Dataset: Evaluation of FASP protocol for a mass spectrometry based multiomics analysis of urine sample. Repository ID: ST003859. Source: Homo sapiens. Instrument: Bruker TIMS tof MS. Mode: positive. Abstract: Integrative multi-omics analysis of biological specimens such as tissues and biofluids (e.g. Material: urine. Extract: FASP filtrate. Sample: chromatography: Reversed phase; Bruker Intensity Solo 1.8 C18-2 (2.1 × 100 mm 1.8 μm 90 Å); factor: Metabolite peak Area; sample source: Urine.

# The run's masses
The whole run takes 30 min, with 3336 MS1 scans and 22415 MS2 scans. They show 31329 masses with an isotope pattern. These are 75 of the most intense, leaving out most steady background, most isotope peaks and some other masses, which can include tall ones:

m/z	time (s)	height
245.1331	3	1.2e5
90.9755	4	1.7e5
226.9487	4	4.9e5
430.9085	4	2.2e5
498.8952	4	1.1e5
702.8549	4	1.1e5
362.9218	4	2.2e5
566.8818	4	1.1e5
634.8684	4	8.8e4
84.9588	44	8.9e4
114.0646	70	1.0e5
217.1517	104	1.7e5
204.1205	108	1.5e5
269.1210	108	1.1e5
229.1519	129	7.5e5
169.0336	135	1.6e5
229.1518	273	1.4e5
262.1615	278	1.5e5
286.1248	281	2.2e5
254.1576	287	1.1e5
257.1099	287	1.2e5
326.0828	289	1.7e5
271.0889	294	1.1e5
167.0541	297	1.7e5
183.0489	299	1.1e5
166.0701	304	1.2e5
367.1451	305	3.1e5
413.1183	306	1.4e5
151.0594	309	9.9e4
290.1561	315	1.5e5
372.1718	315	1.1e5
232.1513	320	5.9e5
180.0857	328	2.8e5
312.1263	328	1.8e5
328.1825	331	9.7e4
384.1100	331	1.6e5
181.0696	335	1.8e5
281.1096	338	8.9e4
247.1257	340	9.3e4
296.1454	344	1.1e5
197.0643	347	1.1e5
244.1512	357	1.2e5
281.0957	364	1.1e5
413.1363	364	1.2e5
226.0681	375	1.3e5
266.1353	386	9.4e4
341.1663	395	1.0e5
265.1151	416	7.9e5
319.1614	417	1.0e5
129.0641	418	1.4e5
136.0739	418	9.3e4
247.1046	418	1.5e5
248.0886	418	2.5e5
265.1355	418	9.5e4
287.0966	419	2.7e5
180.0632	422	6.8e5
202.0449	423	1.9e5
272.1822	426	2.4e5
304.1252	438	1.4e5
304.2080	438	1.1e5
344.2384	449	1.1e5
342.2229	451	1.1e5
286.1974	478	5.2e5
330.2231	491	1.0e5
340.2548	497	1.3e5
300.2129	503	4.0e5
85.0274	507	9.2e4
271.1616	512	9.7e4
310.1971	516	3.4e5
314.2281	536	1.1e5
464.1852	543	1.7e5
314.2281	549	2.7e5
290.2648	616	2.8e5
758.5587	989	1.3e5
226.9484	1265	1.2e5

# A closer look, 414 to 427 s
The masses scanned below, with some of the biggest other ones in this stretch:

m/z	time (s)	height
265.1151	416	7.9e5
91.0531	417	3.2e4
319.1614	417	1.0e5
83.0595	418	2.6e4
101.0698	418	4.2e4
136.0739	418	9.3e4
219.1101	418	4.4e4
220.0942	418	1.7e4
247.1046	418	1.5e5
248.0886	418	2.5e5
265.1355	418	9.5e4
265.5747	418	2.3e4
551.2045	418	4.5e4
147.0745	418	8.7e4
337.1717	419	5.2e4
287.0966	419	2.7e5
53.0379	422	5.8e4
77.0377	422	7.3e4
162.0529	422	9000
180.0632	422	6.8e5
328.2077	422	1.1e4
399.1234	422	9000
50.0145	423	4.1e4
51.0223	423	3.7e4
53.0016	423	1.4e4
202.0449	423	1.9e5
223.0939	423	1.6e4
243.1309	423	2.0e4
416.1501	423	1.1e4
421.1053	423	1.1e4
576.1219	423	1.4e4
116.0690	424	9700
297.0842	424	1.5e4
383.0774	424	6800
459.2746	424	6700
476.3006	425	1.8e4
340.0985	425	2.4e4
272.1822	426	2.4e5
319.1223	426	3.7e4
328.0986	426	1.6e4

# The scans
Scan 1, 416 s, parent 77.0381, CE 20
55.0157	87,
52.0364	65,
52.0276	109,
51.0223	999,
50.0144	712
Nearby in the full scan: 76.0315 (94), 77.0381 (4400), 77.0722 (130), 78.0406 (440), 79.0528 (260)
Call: Ion formula probably C6H5+. Possibly formed in the source.
Peak assignments:
  m/z 51.0223 C4H3+ (C2H2 lost)

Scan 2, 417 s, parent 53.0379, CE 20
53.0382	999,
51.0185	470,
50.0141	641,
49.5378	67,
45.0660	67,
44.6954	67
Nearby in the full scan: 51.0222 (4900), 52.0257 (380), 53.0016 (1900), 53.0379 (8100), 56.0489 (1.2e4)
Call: Ion formula C4H5+; adduct and structure open. Possibly formed in the source.

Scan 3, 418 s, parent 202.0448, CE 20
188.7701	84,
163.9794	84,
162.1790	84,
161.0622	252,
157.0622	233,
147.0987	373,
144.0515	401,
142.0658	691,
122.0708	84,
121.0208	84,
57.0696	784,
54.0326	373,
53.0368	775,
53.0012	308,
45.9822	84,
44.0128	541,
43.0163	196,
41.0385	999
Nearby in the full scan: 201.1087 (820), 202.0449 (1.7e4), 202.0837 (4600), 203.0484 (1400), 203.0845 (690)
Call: Ion formula C9H9NNaO3+; adduct and structure open. This ion alone may not settle the call.

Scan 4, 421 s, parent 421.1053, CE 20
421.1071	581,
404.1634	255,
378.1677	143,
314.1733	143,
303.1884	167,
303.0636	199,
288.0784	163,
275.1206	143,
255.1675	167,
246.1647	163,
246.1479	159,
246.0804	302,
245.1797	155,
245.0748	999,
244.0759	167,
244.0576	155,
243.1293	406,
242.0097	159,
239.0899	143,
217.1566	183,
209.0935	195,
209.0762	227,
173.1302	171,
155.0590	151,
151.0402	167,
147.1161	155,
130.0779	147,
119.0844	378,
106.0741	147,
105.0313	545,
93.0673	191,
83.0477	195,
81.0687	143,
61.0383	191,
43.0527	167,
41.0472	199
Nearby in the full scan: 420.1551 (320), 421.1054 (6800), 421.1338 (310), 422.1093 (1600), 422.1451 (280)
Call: Likely formula C18H22O10 ([M+Na]+, ion C18H22NaO10+). This ion alone may not settle the call.
Peak assignments:
  m/z 421.1071 C18H22NaO10+ precursor
  m/z 245.0748 C12H14NaO4+ (C6H8O6 lost)
  m/z 209.0762 C9H14NaO4+
  m/z 147.1161 C11H15+
  m/z 43.0527 C3H7+

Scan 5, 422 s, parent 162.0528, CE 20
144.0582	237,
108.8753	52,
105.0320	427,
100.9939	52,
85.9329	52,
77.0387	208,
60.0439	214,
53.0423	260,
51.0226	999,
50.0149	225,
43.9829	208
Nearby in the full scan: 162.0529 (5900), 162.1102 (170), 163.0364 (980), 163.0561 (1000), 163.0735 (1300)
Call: Ion formula probably C9H8NO2+. This scan alone may not settle the call.
Peak assignments:
  m/z 105.0320 C7H5O+ (C2H3NO lost)
  m/z 77.0387 C6H5+ (C3H3NO2 lost)
  m/z 51.0226 C4H3+ (C5H5NO2 lost)

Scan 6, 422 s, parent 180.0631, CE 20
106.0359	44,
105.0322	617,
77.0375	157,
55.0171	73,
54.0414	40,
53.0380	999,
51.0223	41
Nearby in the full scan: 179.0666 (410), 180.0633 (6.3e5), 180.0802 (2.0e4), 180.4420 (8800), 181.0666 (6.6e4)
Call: Ion formula C9H10NO3+; adduct and structure open. Class: Benzene and substituted derivatives.
Peak assignments:
  m/z 105.0322 C7H5O+ (C2H5NO2 lost)
  m/z 77.0375 C6H5+ (C3H5NO3 lost)
  m/z 55.0171 C3H3O+ (C6H7NO2 lost)
  m/z 53.0380 C4H5+ (C5H5NO3 lost)
  m/z 51.0223 C4H3+ (C5H7NO3 lost)

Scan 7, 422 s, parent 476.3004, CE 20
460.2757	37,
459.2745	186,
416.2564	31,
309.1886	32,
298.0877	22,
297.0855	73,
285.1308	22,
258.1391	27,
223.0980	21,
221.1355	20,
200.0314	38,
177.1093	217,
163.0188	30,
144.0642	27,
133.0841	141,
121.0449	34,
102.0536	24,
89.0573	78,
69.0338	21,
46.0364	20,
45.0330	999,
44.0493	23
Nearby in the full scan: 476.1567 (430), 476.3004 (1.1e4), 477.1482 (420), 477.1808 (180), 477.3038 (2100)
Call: [M+NH4]+ of C20H42O11; probably decaethylene glycol, OCCOCCOCCOCCOCCOCCOCCOCCOCCOCCO or a near isomer.
Peak assignments:
  m/z 459.2745 C20H43O11+ (NH3 lost)
  m/z 177.1093 C8H17O4+
  m/z 133.0841 C6H13O3+
  m/z 45.0330 C2H5O+
Possible structures for C20H42O11 [M+NH4]+ (probability):
  decaethylene glycol, OCCOCCOCCOCCOCCOCCOCCOCCOCCOCCO, p=49%
  none of these, p=51%

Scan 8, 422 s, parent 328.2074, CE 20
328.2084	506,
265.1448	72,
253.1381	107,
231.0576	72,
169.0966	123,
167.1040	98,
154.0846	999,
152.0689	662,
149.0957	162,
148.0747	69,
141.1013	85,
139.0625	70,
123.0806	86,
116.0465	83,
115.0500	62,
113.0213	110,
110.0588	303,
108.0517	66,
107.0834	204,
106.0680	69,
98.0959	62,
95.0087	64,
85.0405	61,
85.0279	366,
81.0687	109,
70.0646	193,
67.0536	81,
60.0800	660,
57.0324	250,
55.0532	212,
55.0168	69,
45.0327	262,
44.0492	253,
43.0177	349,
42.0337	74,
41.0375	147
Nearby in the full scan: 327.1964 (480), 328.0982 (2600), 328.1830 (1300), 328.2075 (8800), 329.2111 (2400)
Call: Ion formula probably C17H30NO5+. This scan alone may not settle the call.
Peak assignments:
  m/z 328.2084 C17H30NO5+ precursor
  m/z 265.1448 C15H21O4+
  m/z 167.1040 C10H15O2+ (C7H15NO3 lost)
  m/z 154.0846 C8H12NO2+ (C9H18O3 lost)
  m/z 152.0689 C8H10NO2+ (C9H20O3 lost)
  m/z 149.0957 C10H13O+ (C7H17NO4 lost)
  m/z 148.0747 C9H10NO+
  m/z 123.0806 C8H11O+
  m/z 113.0213 C5H5O3+
  m/z 110.0588 C6H8NO+
  m/z 107.0834 C8H11+
  m/z 98.0959 C6H12N+
  m/z 85.0279 C4H5O2+
  m/z 81.0687 C6H9+
  m/z 70.0646 C4H8N+
  m/z 67.0536 C5H7+
  m/z 60.0800 C3H10N+
  m/z 57.0324 C3H5O+
  m/z 55.0532 C4H7+
  m/z 55.0168 C3H3O+
  m/z 45.0327 C2H5O+
  m/z 44.0492 C2H6N+
  m/z 43.0177 C2H3O+
  m/z 42.0337 C2H4N+
  m/z 41.0375 C3H5+

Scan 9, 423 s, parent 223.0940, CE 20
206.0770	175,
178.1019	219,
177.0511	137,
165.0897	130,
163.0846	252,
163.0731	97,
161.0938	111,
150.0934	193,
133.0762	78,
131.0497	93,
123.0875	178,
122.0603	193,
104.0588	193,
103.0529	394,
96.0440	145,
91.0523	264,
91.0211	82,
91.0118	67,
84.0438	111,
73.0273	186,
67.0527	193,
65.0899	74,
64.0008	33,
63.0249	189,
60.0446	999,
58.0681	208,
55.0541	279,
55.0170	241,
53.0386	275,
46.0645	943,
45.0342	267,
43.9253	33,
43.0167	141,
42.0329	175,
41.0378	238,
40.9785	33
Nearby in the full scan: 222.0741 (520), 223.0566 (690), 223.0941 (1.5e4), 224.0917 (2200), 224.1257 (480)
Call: Ion formula probably C12H15O4+. This scan alone may not settle the call. Much of the strong signal is not assigned to this ion.

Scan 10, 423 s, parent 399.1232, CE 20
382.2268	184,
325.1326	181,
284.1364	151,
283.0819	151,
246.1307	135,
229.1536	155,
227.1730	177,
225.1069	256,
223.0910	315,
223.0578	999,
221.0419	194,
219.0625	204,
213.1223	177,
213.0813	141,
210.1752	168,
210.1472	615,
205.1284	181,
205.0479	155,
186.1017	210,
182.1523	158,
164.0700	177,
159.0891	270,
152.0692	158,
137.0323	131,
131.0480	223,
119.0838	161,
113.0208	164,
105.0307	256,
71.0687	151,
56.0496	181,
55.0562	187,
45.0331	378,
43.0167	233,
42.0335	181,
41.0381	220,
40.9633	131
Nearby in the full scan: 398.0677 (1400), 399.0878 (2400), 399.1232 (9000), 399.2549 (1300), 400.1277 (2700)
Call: Elutes with scan 4, and together they fit one molecule, C18H22O10, as [M+Na]+ there and [M+H]+ here. From this scan alone: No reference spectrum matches. No confident formula. Losses from the precursor: C6H8O6 to 223.0910, C6H12O6 to 219.0625. Small ions: 56.0496 C3H6N+, 45.0331 C2H5O+, 43.0167 C2H3O+, 42.0335 C2H4N+, 41.0381 C3H5+.

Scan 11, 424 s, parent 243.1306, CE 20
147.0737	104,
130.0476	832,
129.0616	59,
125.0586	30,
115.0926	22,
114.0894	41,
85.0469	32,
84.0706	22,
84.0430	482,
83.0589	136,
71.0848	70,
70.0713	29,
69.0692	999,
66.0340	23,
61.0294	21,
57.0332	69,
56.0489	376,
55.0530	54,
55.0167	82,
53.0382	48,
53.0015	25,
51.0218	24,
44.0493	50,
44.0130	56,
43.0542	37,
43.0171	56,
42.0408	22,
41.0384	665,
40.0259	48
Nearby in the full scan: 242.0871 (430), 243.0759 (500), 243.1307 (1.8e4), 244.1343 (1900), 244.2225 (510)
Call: Ion formula C11H19N2O4+; adduct and structure open.
Peak assignments:
  m/z 130.0476 C5H8NO3+ (C6H11NO lost)
  m/z 114.0894 C6H12NO+ (C5H7NO3 lost)
  m/z 84.0430 C4H6NO+ (C7H13NO3 lost)
  m/z 83.0589 C4H7N2+ (C7H12O4 lost)
  m/z 71.0848 C5H11+ (C6H8N2O4 lost)
  m/z 69.0692 C5H9+ (C6H10N2O4 lost)
  m/z 57.0332 C3H5O+ (C8H14N2O3 lost)
  m/z 56.0489 C3H6N+ (C8H13NO4 lost)
  m/z 55.0530 C4H7+ (C7H12N2O4 lost)
  m/z 55.0167 C3H3O+ (C8H16N2O3 lost)
  m/z 53.0382 C4H5+ (C7H14N2O4 lost)
  m/z 44.0493 C2H6N+ (C9H13NO4 lost)
  m/z 44.0130 CH2NO+ (C10H17NO3 lost)
  m/z 43.0171 C2H3O+
  m/z 41.0384 C3H5+

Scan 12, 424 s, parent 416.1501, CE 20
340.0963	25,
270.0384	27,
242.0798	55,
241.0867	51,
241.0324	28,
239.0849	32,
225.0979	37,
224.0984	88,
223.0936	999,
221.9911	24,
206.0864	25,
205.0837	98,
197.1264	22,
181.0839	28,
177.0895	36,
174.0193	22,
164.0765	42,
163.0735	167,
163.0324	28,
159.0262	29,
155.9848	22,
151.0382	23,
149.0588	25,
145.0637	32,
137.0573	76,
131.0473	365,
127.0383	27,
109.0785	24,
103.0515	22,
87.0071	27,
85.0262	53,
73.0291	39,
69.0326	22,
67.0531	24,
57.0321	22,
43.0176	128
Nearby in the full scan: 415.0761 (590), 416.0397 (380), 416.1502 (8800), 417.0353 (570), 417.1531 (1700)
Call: Elutes with scan 4, and together they fit one molecule, C18H22O10, as [M+Na]+ there and [M+NH4]+ here. The ion is then C18H26NO10+.
Peak assignments:
  m/z 241.0867 C15H13O3+
  m/z 223.0936 C12H15O4+ (C6H11NO6 lost)
  m/z 205.0837 C12H13O3+
  m/z 163.0735 C10H11O2+
  m/z 137.0573 C8H9O2+
  m/z 131.0473 C9H7O+
  m/z 85.0262 C4H5O2+
  m/z 43.0176 C2H3O+
Possible structures for C18H22O10 [M+NH4]+ (probability):
  COc1cc(CC2CCC(=O)O2)ccc1OC1OC(C(=O)O)C(O)C(O)C1O, p=24%
  COc1ccc(CC2CCC(=O)O2)cc1OC1OC(C(=O)O)C(O)C(O)C1O, p=7%
  none of these, p=69%

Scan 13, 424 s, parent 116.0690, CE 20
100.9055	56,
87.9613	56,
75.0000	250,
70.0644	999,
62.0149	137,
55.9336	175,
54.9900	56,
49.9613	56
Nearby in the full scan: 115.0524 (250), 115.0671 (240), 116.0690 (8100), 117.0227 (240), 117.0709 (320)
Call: Tentatively Proline, O=C(O)C1CCCN1 (C5H9NO2, [M+H]+).
Peak assignments:
  m/z 70.0644 C4H8N+ (CH2O2 lost)
Possible structures for C5H9NO2 [M+H]+ (probability):
  Proline, O=C(O)C1CCCN1, p=52%
  none of these, p=48%

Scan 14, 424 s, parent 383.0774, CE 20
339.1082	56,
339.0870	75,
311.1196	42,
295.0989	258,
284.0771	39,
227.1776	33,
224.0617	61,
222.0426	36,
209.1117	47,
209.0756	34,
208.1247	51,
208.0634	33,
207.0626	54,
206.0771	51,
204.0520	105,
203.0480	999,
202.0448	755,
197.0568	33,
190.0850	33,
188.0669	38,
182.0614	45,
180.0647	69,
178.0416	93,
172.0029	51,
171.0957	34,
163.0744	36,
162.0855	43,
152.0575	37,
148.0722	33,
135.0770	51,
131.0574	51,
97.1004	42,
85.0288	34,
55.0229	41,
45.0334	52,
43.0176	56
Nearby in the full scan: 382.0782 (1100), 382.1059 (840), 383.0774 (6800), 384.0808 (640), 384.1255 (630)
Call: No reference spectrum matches. No confident formula. Small ions: 45.0334 C2H5O+, 43.0176 C2H3O+.

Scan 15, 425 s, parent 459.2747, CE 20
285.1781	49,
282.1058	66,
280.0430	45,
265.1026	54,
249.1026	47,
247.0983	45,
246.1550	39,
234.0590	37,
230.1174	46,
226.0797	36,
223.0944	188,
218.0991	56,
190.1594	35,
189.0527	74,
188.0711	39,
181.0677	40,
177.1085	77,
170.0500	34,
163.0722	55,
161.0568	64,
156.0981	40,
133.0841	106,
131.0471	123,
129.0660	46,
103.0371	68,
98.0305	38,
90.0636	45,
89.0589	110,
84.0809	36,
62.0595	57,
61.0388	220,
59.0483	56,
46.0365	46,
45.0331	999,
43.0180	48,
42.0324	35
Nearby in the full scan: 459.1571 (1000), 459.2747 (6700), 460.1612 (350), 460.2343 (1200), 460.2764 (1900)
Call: Appears at about the same time as scan 7, and the two masses fit one molecule, C20H42O11, as [M+NH4]+ there and [M+H]+ here. [M+H]+ of C20H42O11; a weak lead is decaethylene glycol, OCCOCCOCCOCCOCCOCCOCCOCCOCCOCCO or something close to it. This scan alone may not settle the call.
Peak assignments:
  m/z 223.0944 C12H15O4+
  m/z 189.0527 C11H9O3+
  m/z 181.0677 C6H13O6+
  m/z 133.0841 C6H13O3+
  m/z 131.0471 C9H7O+
  m/z 103.0371 C4H7O3+
  m/z 89.0589 C4H9O2+
  m/z 59.0483 C3H7O+
  m/z 45.0331 C2H5O+
  m/z 43.0180 C2H3O+
Possible structures for C20H42O11 [M+H]+ (probability):
  decaethylene glycol, OCCOCCOCCOCCOCCOCCOCCOCCOCCOCCO, p=35%
  none of these, p=65%

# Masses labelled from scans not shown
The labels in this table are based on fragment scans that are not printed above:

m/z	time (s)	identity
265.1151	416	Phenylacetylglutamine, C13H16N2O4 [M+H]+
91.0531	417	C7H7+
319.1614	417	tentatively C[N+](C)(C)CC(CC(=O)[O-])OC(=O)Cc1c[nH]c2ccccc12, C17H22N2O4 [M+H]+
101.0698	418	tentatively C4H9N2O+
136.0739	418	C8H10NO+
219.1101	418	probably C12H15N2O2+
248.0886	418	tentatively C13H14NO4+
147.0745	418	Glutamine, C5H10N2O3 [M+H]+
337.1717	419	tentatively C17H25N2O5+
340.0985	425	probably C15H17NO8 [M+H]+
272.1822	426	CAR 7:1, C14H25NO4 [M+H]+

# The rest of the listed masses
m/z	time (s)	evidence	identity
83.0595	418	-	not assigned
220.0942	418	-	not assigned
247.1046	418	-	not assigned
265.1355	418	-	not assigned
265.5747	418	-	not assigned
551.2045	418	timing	probably [2M+Na]+ of the molecule that gives 265.1151 (Phenylacetylglutamine)
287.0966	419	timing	probably [M+Na]+ of the molecule that gives 265.1151 (Phenylacetylglutamine)
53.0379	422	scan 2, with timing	C4H5+, probably an in-source fragment of the molecule that gives 180.0632 (C9H10NO3+)
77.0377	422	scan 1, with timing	C6H5+, probably an in-source fragment of the molecule that gives 180.0632 (C9H10NO3+)
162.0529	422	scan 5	tentatively C9H8NO2+
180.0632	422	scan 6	C9H10NO3+
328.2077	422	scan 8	tentatively C17H30NO5+
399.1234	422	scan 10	not assigned
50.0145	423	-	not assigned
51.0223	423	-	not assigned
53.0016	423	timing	probably an in-source fragment of the molecule that gives 202.0449 (C9H9NNaO3+)
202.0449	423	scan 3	probably C9H9NNaO3+
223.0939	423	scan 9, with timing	C12H15O4+, probably an in-source fragment of the molecule that gives 416.1501 (C18H22O10)
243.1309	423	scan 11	C11H19N2O4+
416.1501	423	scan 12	probably C18H22O10 [M+NH4]+
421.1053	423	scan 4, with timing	probably [M+Na]+ of the molecule that gives 416.1501 (C18H22O10)
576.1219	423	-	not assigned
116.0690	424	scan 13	tentatively Proline, C5H9NO2 [M+H]+
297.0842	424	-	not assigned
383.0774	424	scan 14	not assigned
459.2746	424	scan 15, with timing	probably [M+H]+ of the molecule that gives 476.3006 (likely decaethylene glycol or an isomer), usually a lab contaminant
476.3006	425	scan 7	likely decaethylene glycol or an isomer, C20H42O11 [M+NH4]+, usually a lab contaminant
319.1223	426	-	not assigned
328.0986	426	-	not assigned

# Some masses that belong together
- At 416 s, 3 masses probably come from one molecule, Phenylacetylglutamine (C13H16N2O4): 265.1151 [M+H]+, 287.0966 [M+Na]+ and 551.2045 [2M+Na]+.
- At 423 s, 3 masses probably come from one molecule, C18H22O10: 416.1501 [M+NH4]+, 421.1053 [M+Na]+ and 223.0939 fragment.
- At 425 s, 2 masses probably come from one molecule, likely decaethylene glycol or an isomer (C20H42O11), usually a lab contaminant: 476.3006 [M+NH4]+ and 459.2746 [M+H]+.